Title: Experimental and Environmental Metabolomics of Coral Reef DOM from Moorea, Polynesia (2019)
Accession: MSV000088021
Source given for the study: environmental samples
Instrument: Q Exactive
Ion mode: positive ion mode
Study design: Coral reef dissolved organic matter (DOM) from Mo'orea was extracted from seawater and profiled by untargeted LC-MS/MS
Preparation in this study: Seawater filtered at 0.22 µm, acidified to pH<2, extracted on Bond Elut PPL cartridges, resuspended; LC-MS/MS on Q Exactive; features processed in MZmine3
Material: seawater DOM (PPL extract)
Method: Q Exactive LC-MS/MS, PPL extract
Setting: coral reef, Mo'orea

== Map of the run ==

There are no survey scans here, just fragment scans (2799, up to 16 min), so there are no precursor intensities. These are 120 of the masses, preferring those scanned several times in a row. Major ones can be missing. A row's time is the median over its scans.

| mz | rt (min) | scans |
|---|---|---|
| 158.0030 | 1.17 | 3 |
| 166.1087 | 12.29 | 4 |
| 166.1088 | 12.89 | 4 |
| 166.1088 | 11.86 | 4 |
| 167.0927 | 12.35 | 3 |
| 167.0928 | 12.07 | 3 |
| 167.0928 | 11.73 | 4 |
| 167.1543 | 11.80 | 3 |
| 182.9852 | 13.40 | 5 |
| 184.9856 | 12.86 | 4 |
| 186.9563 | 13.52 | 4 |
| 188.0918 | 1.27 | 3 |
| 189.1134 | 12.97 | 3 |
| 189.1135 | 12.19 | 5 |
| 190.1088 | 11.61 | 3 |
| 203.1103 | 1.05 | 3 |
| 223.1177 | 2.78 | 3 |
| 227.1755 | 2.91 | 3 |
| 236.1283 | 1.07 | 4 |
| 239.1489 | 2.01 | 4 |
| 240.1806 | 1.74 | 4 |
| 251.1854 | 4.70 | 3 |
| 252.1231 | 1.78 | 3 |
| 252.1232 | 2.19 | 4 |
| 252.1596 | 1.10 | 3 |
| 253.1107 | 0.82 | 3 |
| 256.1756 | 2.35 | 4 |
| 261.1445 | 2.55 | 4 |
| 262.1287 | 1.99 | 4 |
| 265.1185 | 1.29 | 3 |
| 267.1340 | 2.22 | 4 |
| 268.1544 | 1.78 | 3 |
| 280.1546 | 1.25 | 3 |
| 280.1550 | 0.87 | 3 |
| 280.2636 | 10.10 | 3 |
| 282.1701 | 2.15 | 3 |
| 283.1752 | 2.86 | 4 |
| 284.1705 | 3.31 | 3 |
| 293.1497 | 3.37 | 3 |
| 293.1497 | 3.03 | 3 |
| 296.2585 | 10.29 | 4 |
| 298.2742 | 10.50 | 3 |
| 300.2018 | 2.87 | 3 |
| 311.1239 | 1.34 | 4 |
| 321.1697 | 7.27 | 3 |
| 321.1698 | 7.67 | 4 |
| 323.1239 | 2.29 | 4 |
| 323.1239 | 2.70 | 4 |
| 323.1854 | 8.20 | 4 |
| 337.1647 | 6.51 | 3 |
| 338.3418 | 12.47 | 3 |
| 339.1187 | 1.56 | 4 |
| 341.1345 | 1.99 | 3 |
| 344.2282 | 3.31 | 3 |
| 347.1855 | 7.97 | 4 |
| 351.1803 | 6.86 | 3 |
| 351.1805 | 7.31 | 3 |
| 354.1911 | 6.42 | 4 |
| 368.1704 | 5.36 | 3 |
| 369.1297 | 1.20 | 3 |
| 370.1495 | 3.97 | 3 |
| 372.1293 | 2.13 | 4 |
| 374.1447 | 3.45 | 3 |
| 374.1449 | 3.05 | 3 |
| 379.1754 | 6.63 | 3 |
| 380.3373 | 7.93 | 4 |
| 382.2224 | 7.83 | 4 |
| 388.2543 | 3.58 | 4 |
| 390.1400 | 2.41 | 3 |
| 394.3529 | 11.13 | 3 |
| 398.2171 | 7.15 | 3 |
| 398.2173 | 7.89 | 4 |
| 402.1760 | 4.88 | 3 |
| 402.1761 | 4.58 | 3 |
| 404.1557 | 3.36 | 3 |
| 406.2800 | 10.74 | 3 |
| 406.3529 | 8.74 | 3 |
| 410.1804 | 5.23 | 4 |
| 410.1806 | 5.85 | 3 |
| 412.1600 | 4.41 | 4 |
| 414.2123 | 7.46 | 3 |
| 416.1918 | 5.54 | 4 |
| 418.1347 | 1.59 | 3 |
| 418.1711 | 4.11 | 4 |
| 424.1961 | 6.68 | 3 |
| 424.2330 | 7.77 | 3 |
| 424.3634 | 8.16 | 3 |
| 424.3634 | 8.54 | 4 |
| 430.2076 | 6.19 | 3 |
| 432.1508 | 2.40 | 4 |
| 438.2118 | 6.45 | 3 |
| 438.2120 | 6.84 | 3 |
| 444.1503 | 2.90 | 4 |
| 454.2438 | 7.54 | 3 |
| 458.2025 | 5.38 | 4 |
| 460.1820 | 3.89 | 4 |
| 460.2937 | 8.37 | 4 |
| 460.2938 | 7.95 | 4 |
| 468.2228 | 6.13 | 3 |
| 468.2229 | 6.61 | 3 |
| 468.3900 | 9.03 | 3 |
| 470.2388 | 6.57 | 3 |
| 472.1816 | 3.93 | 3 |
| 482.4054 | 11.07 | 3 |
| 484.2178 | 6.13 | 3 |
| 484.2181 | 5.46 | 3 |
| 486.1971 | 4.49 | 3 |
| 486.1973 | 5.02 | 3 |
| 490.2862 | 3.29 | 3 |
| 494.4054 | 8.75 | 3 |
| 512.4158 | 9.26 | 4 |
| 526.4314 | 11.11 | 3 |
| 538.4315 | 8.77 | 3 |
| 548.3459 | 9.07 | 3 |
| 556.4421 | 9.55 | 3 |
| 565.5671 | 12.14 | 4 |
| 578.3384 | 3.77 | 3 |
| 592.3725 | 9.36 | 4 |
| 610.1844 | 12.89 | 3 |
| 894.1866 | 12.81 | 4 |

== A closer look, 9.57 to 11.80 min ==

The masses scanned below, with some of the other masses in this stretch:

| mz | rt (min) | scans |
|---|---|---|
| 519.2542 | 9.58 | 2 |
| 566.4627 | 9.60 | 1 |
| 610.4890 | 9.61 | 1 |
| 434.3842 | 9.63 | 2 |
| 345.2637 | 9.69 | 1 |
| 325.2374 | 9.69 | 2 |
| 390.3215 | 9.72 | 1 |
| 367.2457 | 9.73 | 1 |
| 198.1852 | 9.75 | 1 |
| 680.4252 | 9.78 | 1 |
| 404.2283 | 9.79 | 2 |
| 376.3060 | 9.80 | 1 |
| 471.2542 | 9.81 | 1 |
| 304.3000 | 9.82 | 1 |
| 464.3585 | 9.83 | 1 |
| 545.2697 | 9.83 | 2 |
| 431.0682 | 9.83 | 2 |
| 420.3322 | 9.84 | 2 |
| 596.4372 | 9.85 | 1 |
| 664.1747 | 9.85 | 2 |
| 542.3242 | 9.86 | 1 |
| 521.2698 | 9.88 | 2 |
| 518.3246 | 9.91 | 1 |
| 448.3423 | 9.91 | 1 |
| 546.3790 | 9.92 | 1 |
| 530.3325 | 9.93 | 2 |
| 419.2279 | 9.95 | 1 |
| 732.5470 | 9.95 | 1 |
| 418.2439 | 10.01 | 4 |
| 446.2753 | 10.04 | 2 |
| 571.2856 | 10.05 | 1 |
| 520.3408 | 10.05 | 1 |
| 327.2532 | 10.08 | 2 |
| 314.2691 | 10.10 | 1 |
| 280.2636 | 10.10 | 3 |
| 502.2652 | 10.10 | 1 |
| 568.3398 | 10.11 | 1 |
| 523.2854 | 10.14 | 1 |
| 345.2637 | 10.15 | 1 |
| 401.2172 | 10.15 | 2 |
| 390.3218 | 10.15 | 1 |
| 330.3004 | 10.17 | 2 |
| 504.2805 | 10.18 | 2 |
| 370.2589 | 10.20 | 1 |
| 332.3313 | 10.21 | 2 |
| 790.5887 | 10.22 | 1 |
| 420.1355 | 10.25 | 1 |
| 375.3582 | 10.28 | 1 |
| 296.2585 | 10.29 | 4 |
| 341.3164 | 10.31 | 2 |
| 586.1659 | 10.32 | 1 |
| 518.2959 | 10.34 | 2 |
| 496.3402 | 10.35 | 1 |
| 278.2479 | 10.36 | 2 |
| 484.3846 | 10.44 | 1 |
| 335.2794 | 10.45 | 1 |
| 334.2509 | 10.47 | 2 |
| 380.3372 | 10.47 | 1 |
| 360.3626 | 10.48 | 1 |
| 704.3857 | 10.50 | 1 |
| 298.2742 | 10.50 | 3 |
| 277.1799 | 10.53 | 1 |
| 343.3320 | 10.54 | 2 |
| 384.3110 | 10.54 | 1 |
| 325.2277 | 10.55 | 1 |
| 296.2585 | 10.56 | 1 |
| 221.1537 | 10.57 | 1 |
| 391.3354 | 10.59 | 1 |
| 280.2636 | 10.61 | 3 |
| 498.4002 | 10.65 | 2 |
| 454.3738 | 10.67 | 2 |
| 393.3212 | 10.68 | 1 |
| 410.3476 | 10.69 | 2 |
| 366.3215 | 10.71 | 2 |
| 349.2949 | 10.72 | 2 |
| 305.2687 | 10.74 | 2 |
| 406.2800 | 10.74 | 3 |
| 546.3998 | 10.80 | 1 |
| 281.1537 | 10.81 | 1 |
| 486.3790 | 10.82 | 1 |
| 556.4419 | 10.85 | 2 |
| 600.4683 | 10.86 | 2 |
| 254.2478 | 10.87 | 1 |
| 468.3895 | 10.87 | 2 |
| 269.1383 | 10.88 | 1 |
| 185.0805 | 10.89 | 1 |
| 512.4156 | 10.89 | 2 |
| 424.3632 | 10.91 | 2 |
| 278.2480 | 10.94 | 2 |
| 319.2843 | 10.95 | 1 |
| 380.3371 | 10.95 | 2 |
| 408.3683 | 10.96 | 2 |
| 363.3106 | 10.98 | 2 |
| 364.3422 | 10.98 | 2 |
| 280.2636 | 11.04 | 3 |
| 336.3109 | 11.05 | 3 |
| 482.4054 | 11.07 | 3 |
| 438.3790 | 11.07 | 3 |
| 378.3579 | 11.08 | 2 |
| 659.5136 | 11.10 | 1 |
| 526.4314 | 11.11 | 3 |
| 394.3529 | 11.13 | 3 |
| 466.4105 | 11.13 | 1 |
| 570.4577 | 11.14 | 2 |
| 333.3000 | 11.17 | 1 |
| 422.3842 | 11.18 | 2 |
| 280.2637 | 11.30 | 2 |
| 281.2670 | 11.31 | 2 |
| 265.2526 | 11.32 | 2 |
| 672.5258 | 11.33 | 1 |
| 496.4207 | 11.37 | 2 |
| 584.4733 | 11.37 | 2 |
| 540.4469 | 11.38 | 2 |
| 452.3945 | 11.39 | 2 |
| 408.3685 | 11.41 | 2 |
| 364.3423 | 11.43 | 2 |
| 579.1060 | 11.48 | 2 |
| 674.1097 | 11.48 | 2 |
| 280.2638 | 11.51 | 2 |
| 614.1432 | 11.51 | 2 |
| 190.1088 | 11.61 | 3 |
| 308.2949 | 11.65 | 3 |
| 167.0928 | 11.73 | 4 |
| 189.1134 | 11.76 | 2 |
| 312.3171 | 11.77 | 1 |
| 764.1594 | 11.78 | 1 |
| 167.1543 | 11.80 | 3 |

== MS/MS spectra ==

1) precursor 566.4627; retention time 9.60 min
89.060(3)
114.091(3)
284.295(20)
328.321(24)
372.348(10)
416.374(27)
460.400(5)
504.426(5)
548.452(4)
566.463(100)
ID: Best ion formula, uncertain: C30H64NO8+. (p = 0.61).
Peaks:
- 114.091: C6H12NO+
- 284.295: C18H38NO+
- 328.321: C20H42NO2+
- 372.348: C22H46NO3+
- 416.374: C24H50NO4+
- 460.400: C26H54NO5+
- 504.426: C28H58NO6+ loss of C2H6O2
- 548.452: C30H62NO7+ loss of H2O
- 566.463: C30H64NO8+ precursor
Ranked candidates for C30H63NO8 [M+H]+:
- CCCCCCCCCCCCCCN(CCOCCOCCOCCO)CCOCCOCCOCCO (in silico), p=22%
- none of these, p=78%

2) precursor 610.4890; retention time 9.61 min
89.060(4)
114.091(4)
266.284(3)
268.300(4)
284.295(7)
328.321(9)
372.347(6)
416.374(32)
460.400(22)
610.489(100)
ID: Best ion formula, uncertain: C32H68NO9+. (p = 0.55).
Peaks:
- 114.091: C6H12NO+
- 266.284: C18H36N+
- 268.300: C18H38N+
- 284.295: C18H38NO+
- 328.321: C20H42NO2+
- 372.347: C22H46NO3+
- 416.374: C24H50NO4+
- 460.400: C26H54NO5+
- 610.489: C32H68NO9+ precursor
Ranked candidates for C32H67NO9 [M+H]+:
- CCCCCCCCCCCCCCN(CCOCCOCCOCCO)CCOCCOCCOCCOCCO (in silico), p=14%
- none of these, p=86%

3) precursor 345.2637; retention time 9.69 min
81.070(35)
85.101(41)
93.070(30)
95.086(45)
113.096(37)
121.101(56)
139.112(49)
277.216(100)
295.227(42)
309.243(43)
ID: Tentatively the lipid FA 18:1;O3 methyl ester (C19H36O5, [M+H]+). (p = 0.54).
Peaks:
- 81.070: C6H9+
- 85.101: C6H13+
- 93.070: C7H9+
- 95.086: C7H11+
- 113.096: C7H13O+
- 121.101: C9H13+
- 139.112: C9H15O+
- 277.216: C18H29O2+
- 295.227: C18H31O3+
- 309.243: C19H33O3+ loss of 2 H2O

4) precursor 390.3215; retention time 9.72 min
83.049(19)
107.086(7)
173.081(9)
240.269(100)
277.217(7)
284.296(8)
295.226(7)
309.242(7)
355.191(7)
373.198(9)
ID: Best ion formula, uncertain: C21H44NO5+. (p = 0.52).
Peaks:
- 83.049: C5H7O+
- 107.086: C8H11+
- 173.081: C8H13O4+
- 240.269: C16H34N+
- 277.217: C18H29O2+
- 284.296: C18H38NO+
- 295.226: C18H31O3+
- 309.242: C19H33O3+

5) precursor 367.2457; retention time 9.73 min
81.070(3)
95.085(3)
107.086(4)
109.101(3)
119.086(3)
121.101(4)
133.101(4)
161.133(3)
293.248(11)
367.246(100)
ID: Appears at about the same time as scan 3, and together they fit one molecule, C19H36O5, as [M+H]+ there and [M+Na]+ here. That would make the ion C19H36NaO5+.
Peaks:
- 81.070: C6H9+
- 95.085: C7H11+
- 107.086: C8H11+
- 109.101: C8H13+
- 119.086: C9H11+
- 121.101: C9H13+
- 133.101: C10H13+
- 161.133: C12H17+
- 293.248: C19H33O2+
- 367.246: C19H36NaO5+ precursor

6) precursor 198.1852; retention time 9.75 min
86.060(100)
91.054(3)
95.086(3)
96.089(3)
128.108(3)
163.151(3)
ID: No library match. Tentative formulas, best first: C12H24NO+, score 0.87. If right, neutral C12H23NO, [M+H]+. Fragments with one fitting formula: 86.060 C4H8NO+.

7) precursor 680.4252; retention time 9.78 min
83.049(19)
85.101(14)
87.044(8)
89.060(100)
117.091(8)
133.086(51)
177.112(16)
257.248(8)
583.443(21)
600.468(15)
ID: [M+NH4]+ of C30H62O13S; a weak lead is CCCCCCCCCCCCOCCOCCOCCOCCOCCOCCOCCOCCOCCOS(=O)(=O)O or something close to it. (p = 0.53). Likely class: Organic sulfuric acids and derivatives.
Peaks:
- 83.049: C5H7O+
- 85.101: C6H13+
- 87.044: C4H7O2+
- 89.060: C4H9O2+
- 117.091: C6H13O2+
- 133.086: C6H13O3+
- 177.112: C8H17O4+
- 257.248: C16H33O2+
- 583.443: C30H63O10+ loss of H3NO3S

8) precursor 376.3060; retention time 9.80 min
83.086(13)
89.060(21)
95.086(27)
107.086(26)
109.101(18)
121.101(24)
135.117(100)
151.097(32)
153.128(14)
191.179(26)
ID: Likely formula C20H38O5 ([M+NH4]+, ion C20H42NO5+). (p = 0.89).
Peaks:
- 83.086: C6H11+
- 95.086: C7H11+
- 107.086: C8H11+
- 109.101: C8H13+
- 121.101: C9H13+
- 135.117: C10H15+
- 151.097: C6H15O4+
- 153.128: C10H17O+
- 191.179: C14H23+

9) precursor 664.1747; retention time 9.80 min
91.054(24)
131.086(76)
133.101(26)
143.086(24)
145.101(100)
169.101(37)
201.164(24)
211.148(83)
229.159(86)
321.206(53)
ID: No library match. No confident formula. Fragments with one fitting formula: 169.101 C13H13+, 145.101 C11H13+, 143.086 C11H11+, 133.101 C10H13+, 131.086 C10H11+, 91.054 C7H7+. Commonly read as 91.054 (benzyl or tropylium), though other structures fit.

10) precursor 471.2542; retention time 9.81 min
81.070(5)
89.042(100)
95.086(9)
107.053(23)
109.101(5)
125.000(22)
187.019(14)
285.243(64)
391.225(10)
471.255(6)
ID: Best ion formula, uncertain: C21H44O7PS+. (p = 0.54).
Peaks:
- 81.070: C6H9+
- 89.042: C4H9S+
- 95.086: C7H11+
- 107.053: C4H11OS+
- 109.101: C8H13+
- 125.000: C2H6O4P+
- 187.019: C4H12O4PS+
- 285.243: C17H33O3+
- 391.225: C19H36O6P+
- 471.255: C21H44O7PS+ precursor

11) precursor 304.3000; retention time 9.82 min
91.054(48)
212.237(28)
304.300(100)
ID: Benzododecinium, CCCCCCCCCCCC[N+](C)(C)Cc1ccccc1 or a close isomer (C21H38N, [M]+). (p = 0.97). Likely class: Benzene and substituted derivatives.
Peaks:
- 91.054: C7H7+
- 212.237: C14H30N+ loss of C7H8
- 304.300: C21H38N+ precursor

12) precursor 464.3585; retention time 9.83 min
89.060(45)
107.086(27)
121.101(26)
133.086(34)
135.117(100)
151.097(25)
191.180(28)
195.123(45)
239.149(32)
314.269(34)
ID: Best ion formula, uncertain: C24H50NO7+. This scan alone may not settle the call. (p = 0.89).
Peaks:
- 107.086: C8H11+
- 121.101: C9H13+
- 135.117: C10H15+
- 151.097: C6H15O4+
- 191.180: C14H23+
- 195.123: C8H19O5+
- 239.149: C10H23O6+
- 314.269: C18H36NO3+

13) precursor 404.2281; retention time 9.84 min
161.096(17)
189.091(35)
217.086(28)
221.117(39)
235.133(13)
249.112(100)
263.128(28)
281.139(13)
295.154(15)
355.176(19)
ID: Likely formula C19H30O8 ([M+NH4]+, ion C19H34NO8+). Much of the strong signal is not assigned to this ion.

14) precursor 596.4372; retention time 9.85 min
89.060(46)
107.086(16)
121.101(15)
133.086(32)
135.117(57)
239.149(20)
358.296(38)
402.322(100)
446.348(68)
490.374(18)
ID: Likely formula C30H61NO10 ([M+H]+, ion C30H62NO10+). (p = 0.82).
Peaks:
- 89.060: C4H9O2+
- 107.086: C8H11+
- 121.101: C9H13+
- 133.086: C6H13O3+
- 135.117: C10H15+
- 239.149: C10H23O6+
- 358.296: C20H40NO4+
- 402.322: C22H44NO5+
- 446.348: C24H48NO6+
- 490.374: C26H52NO7+

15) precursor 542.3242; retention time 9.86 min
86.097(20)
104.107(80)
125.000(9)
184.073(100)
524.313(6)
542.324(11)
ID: lysophosphatidylcholine; LPC 20:5; C28H48NO7P; [M+H]+. Double-bond position and branching are not determined.
Peaks:
- 86.097: C5H12N+
- 104.107: C5H14NO+
- 125.000: C2H6O4P+
- 184.073: C5H15NO4P+
- 524.313: C28H47NO6P+ loss of H2O
- 542.324: C28H49NO7P+ precursor

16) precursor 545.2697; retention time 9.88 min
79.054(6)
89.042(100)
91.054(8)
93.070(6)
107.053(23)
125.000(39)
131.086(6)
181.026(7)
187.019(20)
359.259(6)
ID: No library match. Tentative formulas, best first: C27H46O7PS+, score 0.13. Fragments with one fitting formula: 131.086 C10H11+, 93.070 C7H9+, 91.054 C7H7+, 79.054 C6H7+.

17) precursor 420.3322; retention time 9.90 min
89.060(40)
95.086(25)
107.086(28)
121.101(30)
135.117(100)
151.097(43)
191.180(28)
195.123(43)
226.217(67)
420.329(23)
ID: Best ion formula, uncertain: C22H46NO6+. (p = 0.79).
Peaks:
- 95.086: C7H11+
- 107.086: C8H11+
- 121.101: C9H13+
- 135.117: C10H15+
- 151.097: C6H15O4+
- 191.180: C14H23+
- 195.123: C8H19O5+
- 226.217: C14H28NO+
- 420.329: C22H46NO6+ precursor

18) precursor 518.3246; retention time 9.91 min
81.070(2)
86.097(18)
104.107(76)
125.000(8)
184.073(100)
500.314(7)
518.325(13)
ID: Fragments are those of a lysophosphatidylcholine. Mass fits LPC 18:3, C26H48NO7P, as [M+H]+.
Peaks:
- 86.097: C5H12N+
- 104.107: C5H14NO+
- 125.000: C2H6O4P+
- 184.073: C5H15NO4P+
- 500.314: C26H47NO6P+ loss of H2O
- 518.325: C26H49NO7P+ precursor

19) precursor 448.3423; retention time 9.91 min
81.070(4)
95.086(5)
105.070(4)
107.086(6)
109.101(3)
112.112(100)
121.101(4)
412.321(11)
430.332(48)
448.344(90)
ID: Ion formula C27H46NO4+; adduct and structure open. (p = 1.00). Likely class: Steroids and steroid derivatives.
Peaks:
- 81.070: C6H9+
- 95.086: C7H11+
- 107.086: C8H11+
- 112.112: C7H14N+
- 412.321: C27H42NO2+ loss of 2 H2O
- 430.332: C27H44NO3+ loss of H2O
- 448.344: C27H46NO4+ precursor

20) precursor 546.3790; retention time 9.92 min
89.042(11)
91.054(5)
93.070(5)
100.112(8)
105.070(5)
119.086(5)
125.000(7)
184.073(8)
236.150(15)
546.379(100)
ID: [M+H]+ of LDGTS 22:6, C32H51NO6 (rule-based lipid annotation).
Peaks:
- 91.054: C7H7+
- 93.070: C7H9+
- 100.112: C6H14N+
- 105.070: C8H9+
- 119.086: C9H11+
- 236.150: C10H22NO5+
- 546.379: C32H52NO6+ precursor

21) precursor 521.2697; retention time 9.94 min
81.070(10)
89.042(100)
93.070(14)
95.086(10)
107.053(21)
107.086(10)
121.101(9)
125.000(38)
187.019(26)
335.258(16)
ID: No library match. Tentative formulas, best first: C25H46O7PS+, score 0.08. Fragments with one fitting formula: 121.101 C9H13+, 107.086 C8H11+, 95.086 C7H11+, 93.070 C7H9+, 81.070 C6H9+.

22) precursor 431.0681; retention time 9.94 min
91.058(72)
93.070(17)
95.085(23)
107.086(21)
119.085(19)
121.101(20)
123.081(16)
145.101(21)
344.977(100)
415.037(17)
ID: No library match. No confident formula. Fragments with one fitting formula: 145.101 C11H13+, 123.081 C8H11O+, 121.101 C9H13+, 119.085 C9H11+, 107.086 C8H11+, 95.085 C7H11+, 93.070 C7H9+.

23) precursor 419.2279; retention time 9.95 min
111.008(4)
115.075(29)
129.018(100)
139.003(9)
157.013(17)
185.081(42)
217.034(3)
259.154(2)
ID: [M+H]+ of C20H34O9; a weak lead is CCCCOC(=O)COC(=O)CC(O)(CC(=O)OCCCC)C(=O)OCCCC or something close to it. (p = 0.51).
Peaks:
- 111.008: C5H3O3+
- 115.075: C6H11O2+
- 129.018: C5H5O4+
- 157.013: C6H5O5+
- 185.081: C9H13O4+

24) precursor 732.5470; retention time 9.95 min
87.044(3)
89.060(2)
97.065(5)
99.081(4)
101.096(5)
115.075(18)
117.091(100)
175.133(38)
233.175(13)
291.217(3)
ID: [M+NH4]+ of C36H74O13, probably PPG (12), CC(O)COC(C)COC(C)COC(C)COC(C)COC(C)COC(C)COC(C)COC(C)COC(C)COC(C)COC(C)CO. (p = 0.89). Likely class: Organooxygen compounds.
Peaks:
- 97.065: C6H9O+
- 99.081: C6H11O+
- 101.096: C6H13O+
- 115.075: C6H11O2+
- 117.091: C6H13O2+
- 175.133: C9H19O3+
- 233.175: C12H25O4+
Ranked candidates for C36H74O13 [M+NH4]+:
- PPG (12), CC(O)COC(C)COC(C)COC(C)COC(C)COC(C)COC(C)COC(C)COC(C)COC(C)COC(C)COC(C)CO, p=89%
- none of these, p=11%

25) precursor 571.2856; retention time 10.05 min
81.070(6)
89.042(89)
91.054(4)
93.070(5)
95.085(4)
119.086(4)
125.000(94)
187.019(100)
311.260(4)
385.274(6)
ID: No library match. Tentative formulas, best first: C29H48O7PS+, score 0.16. Fragments with one fitting formula: 81.070 C6H9+.

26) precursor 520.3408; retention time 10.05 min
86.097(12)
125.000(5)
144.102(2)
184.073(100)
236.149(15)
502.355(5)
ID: Probably LPC 18:2, C26H50NO7P, as [M+H]+. (p = 0.81).
Peaks:
- 86.097: C5H12N+
- 125.000: C2H6O4P+
- 184.073: C5H15NO4P+

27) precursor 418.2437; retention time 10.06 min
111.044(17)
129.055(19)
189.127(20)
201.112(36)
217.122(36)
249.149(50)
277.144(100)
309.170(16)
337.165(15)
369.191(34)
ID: Likely formula C20H32O8 ([M+NH4]+, ion C20H36NO8+). (p = 0.95).
Peaks:
- 111.044: C6H7O2+
- 129.055: C6H9O3+
- 189.127: C13H17O+
- 201.112: C10H17O4+
- 217.122: C14H17O2+
- 309.170: C17H25O5+
- 337.165: C18H25O6+
- 369.191: C19H29O7+

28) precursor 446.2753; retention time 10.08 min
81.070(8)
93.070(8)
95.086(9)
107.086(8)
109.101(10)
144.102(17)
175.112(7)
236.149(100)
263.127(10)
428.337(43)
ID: Best ion formula, uncertain: C22H40NO8+. This scan alone may not settle the call. (p = 0.89).
Peaks:
- 81.070: C6H9+
- 93.070: C7H9+
- 95.086: C7H11+
- 107.086: C8H11+
- 109.101: C8H13+
- 175.112: C12H15O+
- 236.149: C10H22NO5+

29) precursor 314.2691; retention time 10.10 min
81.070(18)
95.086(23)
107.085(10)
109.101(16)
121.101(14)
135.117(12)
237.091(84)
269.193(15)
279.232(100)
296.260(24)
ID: Likely formula C18H32O3 ([M+NH4]+, ion C18H36NO3+). (p = 0.73).
Peaks:
- 81.070: C6H9+
- 95.086: C7H11+
- 107.085: C8H11+
- 109.101: C8H13+
- 121.101: C9H13+
- 135.117: C10H15+
- 279.232: C18H31O2+ loss of H2O + NH3

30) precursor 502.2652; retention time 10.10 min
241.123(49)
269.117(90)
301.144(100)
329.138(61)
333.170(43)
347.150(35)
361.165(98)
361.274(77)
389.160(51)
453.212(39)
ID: Likely formula C24H36O10 ([M+NH4]+, ion C24H40NO10+). (p = 0.93). Likely class: Carboxylic acids and derivatives.
Peaks:
- 241.123: C16H17O2+
- 269.117: C17H17O3+
- 361.274: C23H37O3+
- 389.160: C21H25O7+
- 453.212: C23H33O9+

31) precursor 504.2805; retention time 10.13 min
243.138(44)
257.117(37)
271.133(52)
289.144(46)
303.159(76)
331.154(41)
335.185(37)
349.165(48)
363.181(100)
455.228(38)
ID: Ion formula C24H42NO10+; adduct and structure open. This scan alone may not settle the call. Much of the strong signal is not assigned to this ion.

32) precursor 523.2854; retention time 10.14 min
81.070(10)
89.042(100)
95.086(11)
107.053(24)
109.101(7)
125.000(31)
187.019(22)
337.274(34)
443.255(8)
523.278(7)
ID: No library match. Tentative formulas, best first: C25H48O7PS+, score 0.09. Fragments with one fitting formula: 109.101 C8H13+, 95.086 C7H11+, 81.070 C6H9+.

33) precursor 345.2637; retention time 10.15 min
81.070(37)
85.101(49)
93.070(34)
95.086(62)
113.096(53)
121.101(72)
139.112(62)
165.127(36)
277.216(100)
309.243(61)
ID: Tentatively the lipid FA 18:1;O3 methyl ester (C19H36O5, [M+H]+). (p = 0.54).
Peaks:
- 81.070: C6H9+
- 85.101: C6H13+
- 93.070: C7H9+
- 95.086: C7H11+
- 113.096: C7H13O+
- 121.101: C9H13+
- 139.112: C9H15O+
- 165.127: C11H17O+
- 277.216: C18H29O2+
- 309.243: C19H33O3+ loss of 2 H2O

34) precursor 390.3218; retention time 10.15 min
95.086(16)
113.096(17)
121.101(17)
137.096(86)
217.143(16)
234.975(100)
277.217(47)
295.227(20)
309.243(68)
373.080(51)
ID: Best ion formula, uncertain: C21H44NO5+. (p = 0.64).
Peaks:
- 95.086: C7H11+
- 113.096: C7H13O+
- 121.101: C9H13+
- 137.096: C9H13O+
- 217.143: C11H21O4+
- 277.217: C18H29O2+
- 295.227: C18H31O3+
- 309.243: C19H33O3+

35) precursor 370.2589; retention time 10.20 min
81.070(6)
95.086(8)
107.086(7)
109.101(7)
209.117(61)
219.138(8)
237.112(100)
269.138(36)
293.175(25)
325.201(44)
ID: Best ion formula, uncertain: C20H36NO5+. (p = 0.58).
Peaks:
- 81.070: C6H9+
- 95.086: C7H11+
- 107.086: C8H11+
- 109.101: C8H13+
- 209.117: C12H17O3+
- 269.138: C14H21O5+
- 293.175: C17H25O4+
- 325.201: C18H29O5+ loss of C2H7N

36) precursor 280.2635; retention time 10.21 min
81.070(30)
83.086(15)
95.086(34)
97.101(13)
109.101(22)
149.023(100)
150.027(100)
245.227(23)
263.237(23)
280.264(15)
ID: Best ion formula, uncertain: C18H34NO+.

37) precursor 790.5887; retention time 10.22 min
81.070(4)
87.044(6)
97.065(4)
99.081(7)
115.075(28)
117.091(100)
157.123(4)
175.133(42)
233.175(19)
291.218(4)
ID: [M+NH4]+ of C39H80O14, probably CC(O)COC(C)COC(C)COC(C)COC(C)COC(C)COC(C)COC(C)COC(C)COC(C)COC(C)COC(C)COC(C)CO. (p = 0.76). Likely class: Organooxygen compounds.
Peaks:
- 87.044: C4H7O2+
- 97.065: C6H9O+
- 99.081: C6H11O+
- 115.075: C6H11O2+
- 117.091: C6H13O2+
- 175.133: C9H19O3+
- 233.175: C12H25O4+
Ranked candidates for C39H80O14 [M+NH4]+:
- CC(O)COC(C)COC(C)COC(C)COC(C)COC(C)COC(C)COC(C)COC(C)COC(C)COC(C)COC(C)COC(C)CO, p=76%
- none of these, p=24%

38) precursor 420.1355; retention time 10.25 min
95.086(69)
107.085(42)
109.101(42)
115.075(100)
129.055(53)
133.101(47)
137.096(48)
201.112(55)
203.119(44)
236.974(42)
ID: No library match. No confident formula. Fragments with one fitting formula: 137.096 C9H13O+, 133.101 C10H13+, 129.055 C6H9O3+, 115.075 C6H11O2+, 109.101 C8H13+, 107.085 C8H11+, 95.086 C7H11+.

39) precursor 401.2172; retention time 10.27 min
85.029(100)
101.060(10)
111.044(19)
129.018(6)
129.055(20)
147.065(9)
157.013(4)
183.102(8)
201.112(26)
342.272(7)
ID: Likely formula C20H32O8 ([M+H]+, ion C20H33O8+). (p = 0.71).
Peaks:
- 85.029: C4H5O2+
- 101.060: C5H9O2+
- 111.044: C6H7O2+
- 129.018: C5H5O4+
- 129.055: C6H9O3+
- 147.065: C6H11O4+
- 157.013: C6H5O5+
- 183.102: C10H15O3+
- 201.112: C10H17O4+
Ranked candidates for C20H32O8 [M+H]+:
- (AA-BD)2 cylic, O=C1CCCCC(=O)OCCCCOC(=O)CCCCC(=O)OCCCCO1, p=18%
- CC1OC(=O)CCCCC(=O)OC(C)C(C)OC(=O)CCCCC(=O)OC1C (in silico), p=4%
- none of these, p=78%

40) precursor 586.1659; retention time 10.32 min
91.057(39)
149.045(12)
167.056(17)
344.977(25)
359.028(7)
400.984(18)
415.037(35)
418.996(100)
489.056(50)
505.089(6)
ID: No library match. No confident formula. Fragments with one fitting formula: 149.045 C5H9O5+.

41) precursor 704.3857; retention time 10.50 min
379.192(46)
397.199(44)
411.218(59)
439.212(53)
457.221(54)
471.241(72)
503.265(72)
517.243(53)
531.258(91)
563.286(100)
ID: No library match. No confident formula.

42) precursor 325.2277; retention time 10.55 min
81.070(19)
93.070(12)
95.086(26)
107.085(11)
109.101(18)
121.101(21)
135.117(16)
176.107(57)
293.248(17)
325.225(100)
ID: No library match. Tentative formulas, best first: C21H29N2O+, score 0.57. Assuming C21H29N2O+: peaks explained: 176.107 C11H14NO+, 135.117 C10H15+, 121.101 C9H13+, 109.101 C8H13+, 107.085 C8H11+, 95.086 C7H11+, 93.070 C7H9+, 81.070 C6H9+.

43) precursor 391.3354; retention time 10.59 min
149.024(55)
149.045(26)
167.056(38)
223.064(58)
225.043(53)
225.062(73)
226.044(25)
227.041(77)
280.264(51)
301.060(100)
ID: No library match. No confident formula. Fragments with one fitting formula: 149.045 C5H9O5+.

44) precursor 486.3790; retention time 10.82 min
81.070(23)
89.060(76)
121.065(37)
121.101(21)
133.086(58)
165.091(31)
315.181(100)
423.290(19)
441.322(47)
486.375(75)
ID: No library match. Tentative formulas, best first: C27H52NO6+, score 0.88. Assuming C27H52NO6+: assigned ions: 441.322 C25H45O6+, 315.181 C16H27O6+, 165.091 C10H13O2+, 121.101 C9H13+, 121.065 C8H9O+, 81.070 C6H9+. Precursor loses C2H7N to 441.322.

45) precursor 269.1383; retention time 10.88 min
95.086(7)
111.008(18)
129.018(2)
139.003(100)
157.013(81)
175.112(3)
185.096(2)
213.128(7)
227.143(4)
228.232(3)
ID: Best ion formula, uncertain: C14H21O5+. (p = 0.66).
Peaks:
- 95.086: C7H11+
- 111.008: C5H3O3+
- 157.013: C6H5O5+

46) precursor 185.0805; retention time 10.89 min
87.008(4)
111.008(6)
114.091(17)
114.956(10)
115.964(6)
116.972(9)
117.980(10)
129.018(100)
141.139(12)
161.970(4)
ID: Likely formula C9H12O4 ([M+H]+, ion C9H13O4+). This scan alone may not settle the call. (p = 0.81).
Peaks:
- 87.008: C3H3O3+ loss of C6H10O
- 111.008: C5H3O3+ loss of C4H10O
- 129.018: C5H5O4+ loss of C4H8

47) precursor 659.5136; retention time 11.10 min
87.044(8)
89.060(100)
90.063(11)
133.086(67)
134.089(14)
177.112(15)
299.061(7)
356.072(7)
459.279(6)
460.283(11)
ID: Likely formula C33H68O11 ([M+NH4]+, ion C33H72NO11+). The selected precursor is its M+1 isotope peak. (p = 0.86)

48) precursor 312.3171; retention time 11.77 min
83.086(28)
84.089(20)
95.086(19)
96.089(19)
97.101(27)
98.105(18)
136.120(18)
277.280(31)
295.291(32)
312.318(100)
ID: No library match. No confident formula. Precursor loses NH3 to 295.291, H2O + NH3 to 277.280. Fragments with one fitting formula: 97.101 C7H13+, 95.086 C7H11+, 83.086 C6H11+.

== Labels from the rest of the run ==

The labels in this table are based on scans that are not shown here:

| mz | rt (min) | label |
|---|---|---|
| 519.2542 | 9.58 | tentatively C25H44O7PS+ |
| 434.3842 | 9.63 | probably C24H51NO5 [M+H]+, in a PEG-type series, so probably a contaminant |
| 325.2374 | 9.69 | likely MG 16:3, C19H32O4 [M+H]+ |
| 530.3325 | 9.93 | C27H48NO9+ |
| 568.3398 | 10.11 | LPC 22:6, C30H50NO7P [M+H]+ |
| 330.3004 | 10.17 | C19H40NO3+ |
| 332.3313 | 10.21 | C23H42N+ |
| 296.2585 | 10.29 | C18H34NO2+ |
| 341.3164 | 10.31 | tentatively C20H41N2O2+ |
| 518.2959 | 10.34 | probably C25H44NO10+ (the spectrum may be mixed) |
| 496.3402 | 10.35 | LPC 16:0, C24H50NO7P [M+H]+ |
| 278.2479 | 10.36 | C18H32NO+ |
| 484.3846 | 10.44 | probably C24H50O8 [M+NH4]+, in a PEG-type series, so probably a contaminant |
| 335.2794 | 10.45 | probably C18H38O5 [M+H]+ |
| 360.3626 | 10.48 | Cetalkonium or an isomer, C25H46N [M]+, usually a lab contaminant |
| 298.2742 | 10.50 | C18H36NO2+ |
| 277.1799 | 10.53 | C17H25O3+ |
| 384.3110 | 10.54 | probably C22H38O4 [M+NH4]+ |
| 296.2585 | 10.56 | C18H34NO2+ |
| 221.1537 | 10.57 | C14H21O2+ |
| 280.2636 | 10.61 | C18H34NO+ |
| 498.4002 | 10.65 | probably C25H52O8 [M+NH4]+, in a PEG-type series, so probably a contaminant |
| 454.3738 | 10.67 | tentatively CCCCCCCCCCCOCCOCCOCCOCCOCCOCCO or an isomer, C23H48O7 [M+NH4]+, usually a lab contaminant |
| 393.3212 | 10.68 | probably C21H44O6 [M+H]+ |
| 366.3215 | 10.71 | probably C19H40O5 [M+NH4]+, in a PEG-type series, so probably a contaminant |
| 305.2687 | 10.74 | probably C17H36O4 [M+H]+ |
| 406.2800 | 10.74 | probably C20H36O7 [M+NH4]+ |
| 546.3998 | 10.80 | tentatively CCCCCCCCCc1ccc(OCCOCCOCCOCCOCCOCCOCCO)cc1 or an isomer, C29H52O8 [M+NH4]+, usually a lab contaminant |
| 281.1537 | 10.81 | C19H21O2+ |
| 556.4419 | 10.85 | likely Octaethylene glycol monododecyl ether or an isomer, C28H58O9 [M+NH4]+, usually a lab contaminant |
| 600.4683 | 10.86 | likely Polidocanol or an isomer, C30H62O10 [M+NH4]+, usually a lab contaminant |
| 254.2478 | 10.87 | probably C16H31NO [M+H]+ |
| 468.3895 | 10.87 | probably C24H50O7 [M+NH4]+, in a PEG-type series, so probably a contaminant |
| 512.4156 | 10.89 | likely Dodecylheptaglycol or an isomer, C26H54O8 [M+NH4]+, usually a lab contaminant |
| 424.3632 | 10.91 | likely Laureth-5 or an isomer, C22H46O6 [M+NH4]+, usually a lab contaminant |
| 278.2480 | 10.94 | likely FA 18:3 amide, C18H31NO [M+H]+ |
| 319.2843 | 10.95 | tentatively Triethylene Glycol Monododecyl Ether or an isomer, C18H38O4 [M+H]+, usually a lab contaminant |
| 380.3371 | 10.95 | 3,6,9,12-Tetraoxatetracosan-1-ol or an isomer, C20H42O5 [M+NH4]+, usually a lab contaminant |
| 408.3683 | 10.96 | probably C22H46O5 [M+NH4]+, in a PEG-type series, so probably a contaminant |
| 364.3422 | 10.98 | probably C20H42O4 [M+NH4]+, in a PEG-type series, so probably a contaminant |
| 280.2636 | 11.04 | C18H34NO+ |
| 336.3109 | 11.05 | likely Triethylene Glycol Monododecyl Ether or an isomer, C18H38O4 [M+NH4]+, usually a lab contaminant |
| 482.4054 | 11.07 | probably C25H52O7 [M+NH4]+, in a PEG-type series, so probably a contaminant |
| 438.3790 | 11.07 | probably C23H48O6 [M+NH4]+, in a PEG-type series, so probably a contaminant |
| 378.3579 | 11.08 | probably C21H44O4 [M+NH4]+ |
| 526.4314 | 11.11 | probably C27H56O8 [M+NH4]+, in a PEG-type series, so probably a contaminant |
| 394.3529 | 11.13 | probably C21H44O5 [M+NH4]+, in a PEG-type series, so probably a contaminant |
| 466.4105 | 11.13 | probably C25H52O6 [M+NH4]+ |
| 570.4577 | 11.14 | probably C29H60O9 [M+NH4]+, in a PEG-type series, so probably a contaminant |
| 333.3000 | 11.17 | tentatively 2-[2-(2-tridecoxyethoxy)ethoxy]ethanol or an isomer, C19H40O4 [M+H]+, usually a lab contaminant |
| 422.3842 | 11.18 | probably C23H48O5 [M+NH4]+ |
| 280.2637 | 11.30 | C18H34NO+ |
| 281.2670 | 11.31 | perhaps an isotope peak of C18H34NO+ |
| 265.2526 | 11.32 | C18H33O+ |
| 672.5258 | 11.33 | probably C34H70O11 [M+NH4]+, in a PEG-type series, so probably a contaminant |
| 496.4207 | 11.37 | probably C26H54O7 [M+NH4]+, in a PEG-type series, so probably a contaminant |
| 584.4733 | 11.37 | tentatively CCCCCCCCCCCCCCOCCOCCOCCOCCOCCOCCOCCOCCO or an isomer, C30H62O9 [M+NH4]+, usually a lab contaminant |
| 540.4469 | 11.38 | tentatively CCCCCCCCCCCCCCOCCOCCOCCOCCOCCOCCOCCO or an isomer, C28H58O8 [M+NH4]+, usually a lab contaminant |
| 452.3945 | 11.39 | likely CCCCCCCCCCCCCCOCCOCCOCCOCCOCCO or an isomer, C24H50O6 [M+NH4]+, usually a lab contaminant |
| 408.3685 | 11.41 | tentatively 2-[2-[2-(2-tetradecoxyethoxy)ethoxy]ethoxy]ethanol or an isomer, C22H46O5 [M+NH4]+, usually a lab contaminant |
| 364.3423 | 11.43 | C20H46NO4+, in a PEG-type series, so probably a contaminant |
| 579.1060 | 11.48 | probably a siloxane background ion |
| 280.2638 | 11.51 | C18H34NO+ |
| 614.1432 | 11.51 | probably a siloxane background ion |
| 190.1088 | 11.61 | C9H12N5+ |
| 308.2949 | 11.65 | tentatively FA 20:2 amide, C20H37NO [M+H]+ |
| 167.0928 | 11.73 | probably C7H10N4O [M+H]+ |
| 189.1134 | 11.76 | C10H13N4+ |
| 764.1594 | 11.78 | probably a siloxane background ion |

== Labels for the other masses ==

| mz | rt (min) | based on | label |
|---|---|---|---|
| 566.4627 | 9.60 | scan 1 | tentatively C30H64NO8+, in a PEG-type series, so probably a contaminant |
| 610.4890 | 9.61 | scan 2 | tentatively C32H68NO9+, in a PEG-type series, so probably a contaminant |
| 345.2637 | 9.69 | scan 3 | tentatively FA 18:1;O3 methyl ester, C19H36O5 [M+H]+ |
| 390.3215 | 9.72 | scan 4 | tentatively C21H44NO5+ |
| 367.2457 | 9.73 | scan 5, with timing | probably [M+Na]+ of the molecule that gives 345.2637 (tentatively FA 18:1;O3 methyl ester) |
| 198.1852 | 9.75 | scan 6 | unknown |
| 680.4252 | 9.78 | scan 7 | tentatively CCCCCCCCCCCCOCCOCCOCCOCCOCCOCCOCCOCCOCCOS(=O)(=O)O or an isomer, C30H62O13S [M+NH4]+, usually a lab contaminant |
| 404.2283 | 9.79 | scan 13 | probably C19H30O8 [M+NH4]+ (the spectrum may be mixed) |
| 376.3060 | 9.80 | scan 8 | probably C20H38O5 [M+NH4]+, in a PEG-type series, so probably a contaminant |
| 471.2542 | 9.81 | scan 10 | tentatively C21H44O7PS+ |
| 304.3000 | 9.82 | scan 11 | Benzododecinium or an isomer, C21H38N [M]+, usually a lab contaminant |
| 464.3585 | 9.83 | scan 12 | tentatively C24H50NO7+, in a PEG-type series, so probably a contaminant |
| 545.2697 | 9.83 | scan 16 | unknown |
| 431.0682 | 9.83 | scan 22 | unknown |
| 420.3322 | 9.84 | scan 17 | tentatively C22H46NO6+, in a PEG-type series, so probably a contaminant |
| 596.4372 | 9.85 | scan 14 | probably C30H61NO10 [M+H]+, in a PEG-type series, so probably a contaminant |
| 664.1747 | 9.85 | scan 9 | unknown |
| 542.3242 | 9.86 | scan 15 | LPC 20:5, C28H48NO7P [M+H]+ |
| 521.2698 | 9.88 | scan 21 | unknown |
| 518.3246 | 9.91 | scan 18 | LPC 18:3, C26H48NO7P [M+H]+ |
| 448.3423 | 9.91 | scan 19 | C27H46NO4+ |
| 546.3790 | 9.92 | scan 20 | LDGTS 22:6, C32H51NO6 [M+H]+ |
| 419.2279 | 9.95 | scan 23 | tentatively CCCCOC(=O)COC(=O)CC(O)(CC(=O)OCCCC)C(=O)OCCCC or an isomer, C20H34O9 [M+H]+, usually a lab contaminant |
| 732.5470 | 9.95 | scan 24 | likely PPG (12), C36H74O13 [M+NH4]+, usually a lab contaminant |
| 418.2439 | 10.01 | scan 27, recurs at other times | probably C20H32O8 [M+NH4]+ (perhaps background, or a peak's tail) |
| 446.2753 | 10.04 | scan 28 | tentatively C22H40NO8+ |
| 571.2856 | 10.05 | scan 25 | unknown |
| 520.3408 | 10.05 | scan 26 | likely LPC 18:2, C26H50NO7P [M+H]+ |
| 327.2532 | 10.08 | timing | probably [M+H-H2O]+ of the molecule that gives 345.2637 (tentatively FA 18:1;O3 methyl ester) |
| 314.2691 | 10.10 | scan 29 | probably C18H32O3 [M+NH4]+ |
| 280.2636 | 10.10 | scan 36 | tentatively C18H34NO+ |
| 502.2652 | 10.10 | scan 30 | probably C24H36O10 [M+NH4]+ |
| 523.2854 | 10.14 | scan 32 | unknown |
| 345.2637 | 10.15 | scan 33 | tentatively FA 18:1;O3 methyl ester, C19H36O5 [M+H]+ |
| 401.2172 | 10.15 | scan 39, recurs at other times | probably C20H32O8 [M+H]+ (perhaps background, or a peak's tail) |
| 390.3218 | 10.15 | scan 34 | tentatively C21H44NO5+ |
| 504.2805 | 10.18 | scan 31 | probably C24H42NO10+ (the spectrum may be mixed) |
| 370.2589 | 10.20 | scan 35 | tentatively C20H36NO5+ |
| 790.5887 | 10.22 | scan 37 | likely CC(O)COC(C)COC(C)COC(C)COC(C)COC(C)COC(C)COC(C)COC(C)COC(C)COC(C)COC(C)COC(C)CO, C39H80O14 [M+NH4]+, usually a lab contaminant |
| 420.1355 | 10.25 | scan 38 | unknown |
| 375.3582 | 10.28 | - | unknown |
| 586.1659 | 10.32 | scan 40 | unknown |
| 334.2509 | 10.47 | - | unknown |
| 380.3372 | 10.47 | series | probably a PEG-type polymer or detergent, one of a series with steps of C2H4O |
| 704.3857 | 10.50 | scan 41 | unknown |
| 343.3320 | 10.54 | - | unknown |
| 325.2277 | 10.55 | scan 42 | unknown |
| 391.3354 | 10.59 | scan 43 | unknown |
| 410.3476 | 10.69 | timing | probably [M+NH4]+ of the molecule that gives 393.3212 (C21H44O6) |
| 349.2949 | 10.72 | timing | probably [M+H]+ of the molecule that gives 366.3215 (C19H40O5), in a PEG-type series, so probably a contaminant |
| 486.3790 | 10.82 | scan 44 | unknown |
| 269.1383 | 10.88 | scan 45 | tentatively C14H21O5+ |
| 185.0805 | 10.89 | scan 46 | probably C9H12O4 [M+H]+ |
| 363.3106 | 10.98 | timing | probably [M+H]+ of the molecule that gives 380.3371 (3,6,9,12-Tetraoxatetracosan-1-ol or an isomer), usually a lab contaminant |
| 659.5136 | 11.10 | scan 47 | perhaps an isotope peak of C33H72NO11+ |
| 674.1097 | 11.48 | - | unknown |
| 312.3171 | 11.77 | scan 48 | unknown |
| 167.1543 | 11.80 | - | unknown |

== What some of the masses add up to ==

- At 9.69 min, 2 masses probably come from one molecule, tentatively FA 18:1;O3 methyl ester (C19H36O5): 345.2637 [M+H]+ and 367.2457 [M+Na]+.
- At 10.15 min, 2 masses probably come from one molecule, tentatively FA 18:1;O3 methyl ester (C19H36O5): 345.2637 [M+H]+ and 327.2532 [M+H-H2O]+.
- At 10.68 min, 2 masses probably come from one molecule, C21H44O6: 393.3212 [M+H]+ and 410.3476 [M+NH4]+.
- At 10.71 min, 2 masses probably come from one molecule, C19H40O5, in a PEG-type series, so probably a contaminant: 366.3215 [M+NH4]+ and 349.2949 [M+H]+.
- At 10.95 min, 2 masses probably come from one molecule, 3,6,9,12-Tetraoxatetracosan-1-ol or an isomer (C20H42O5), usually a lab contaminant: 380.3371 [M+NH4]+ and 363.3106 [M+H]+.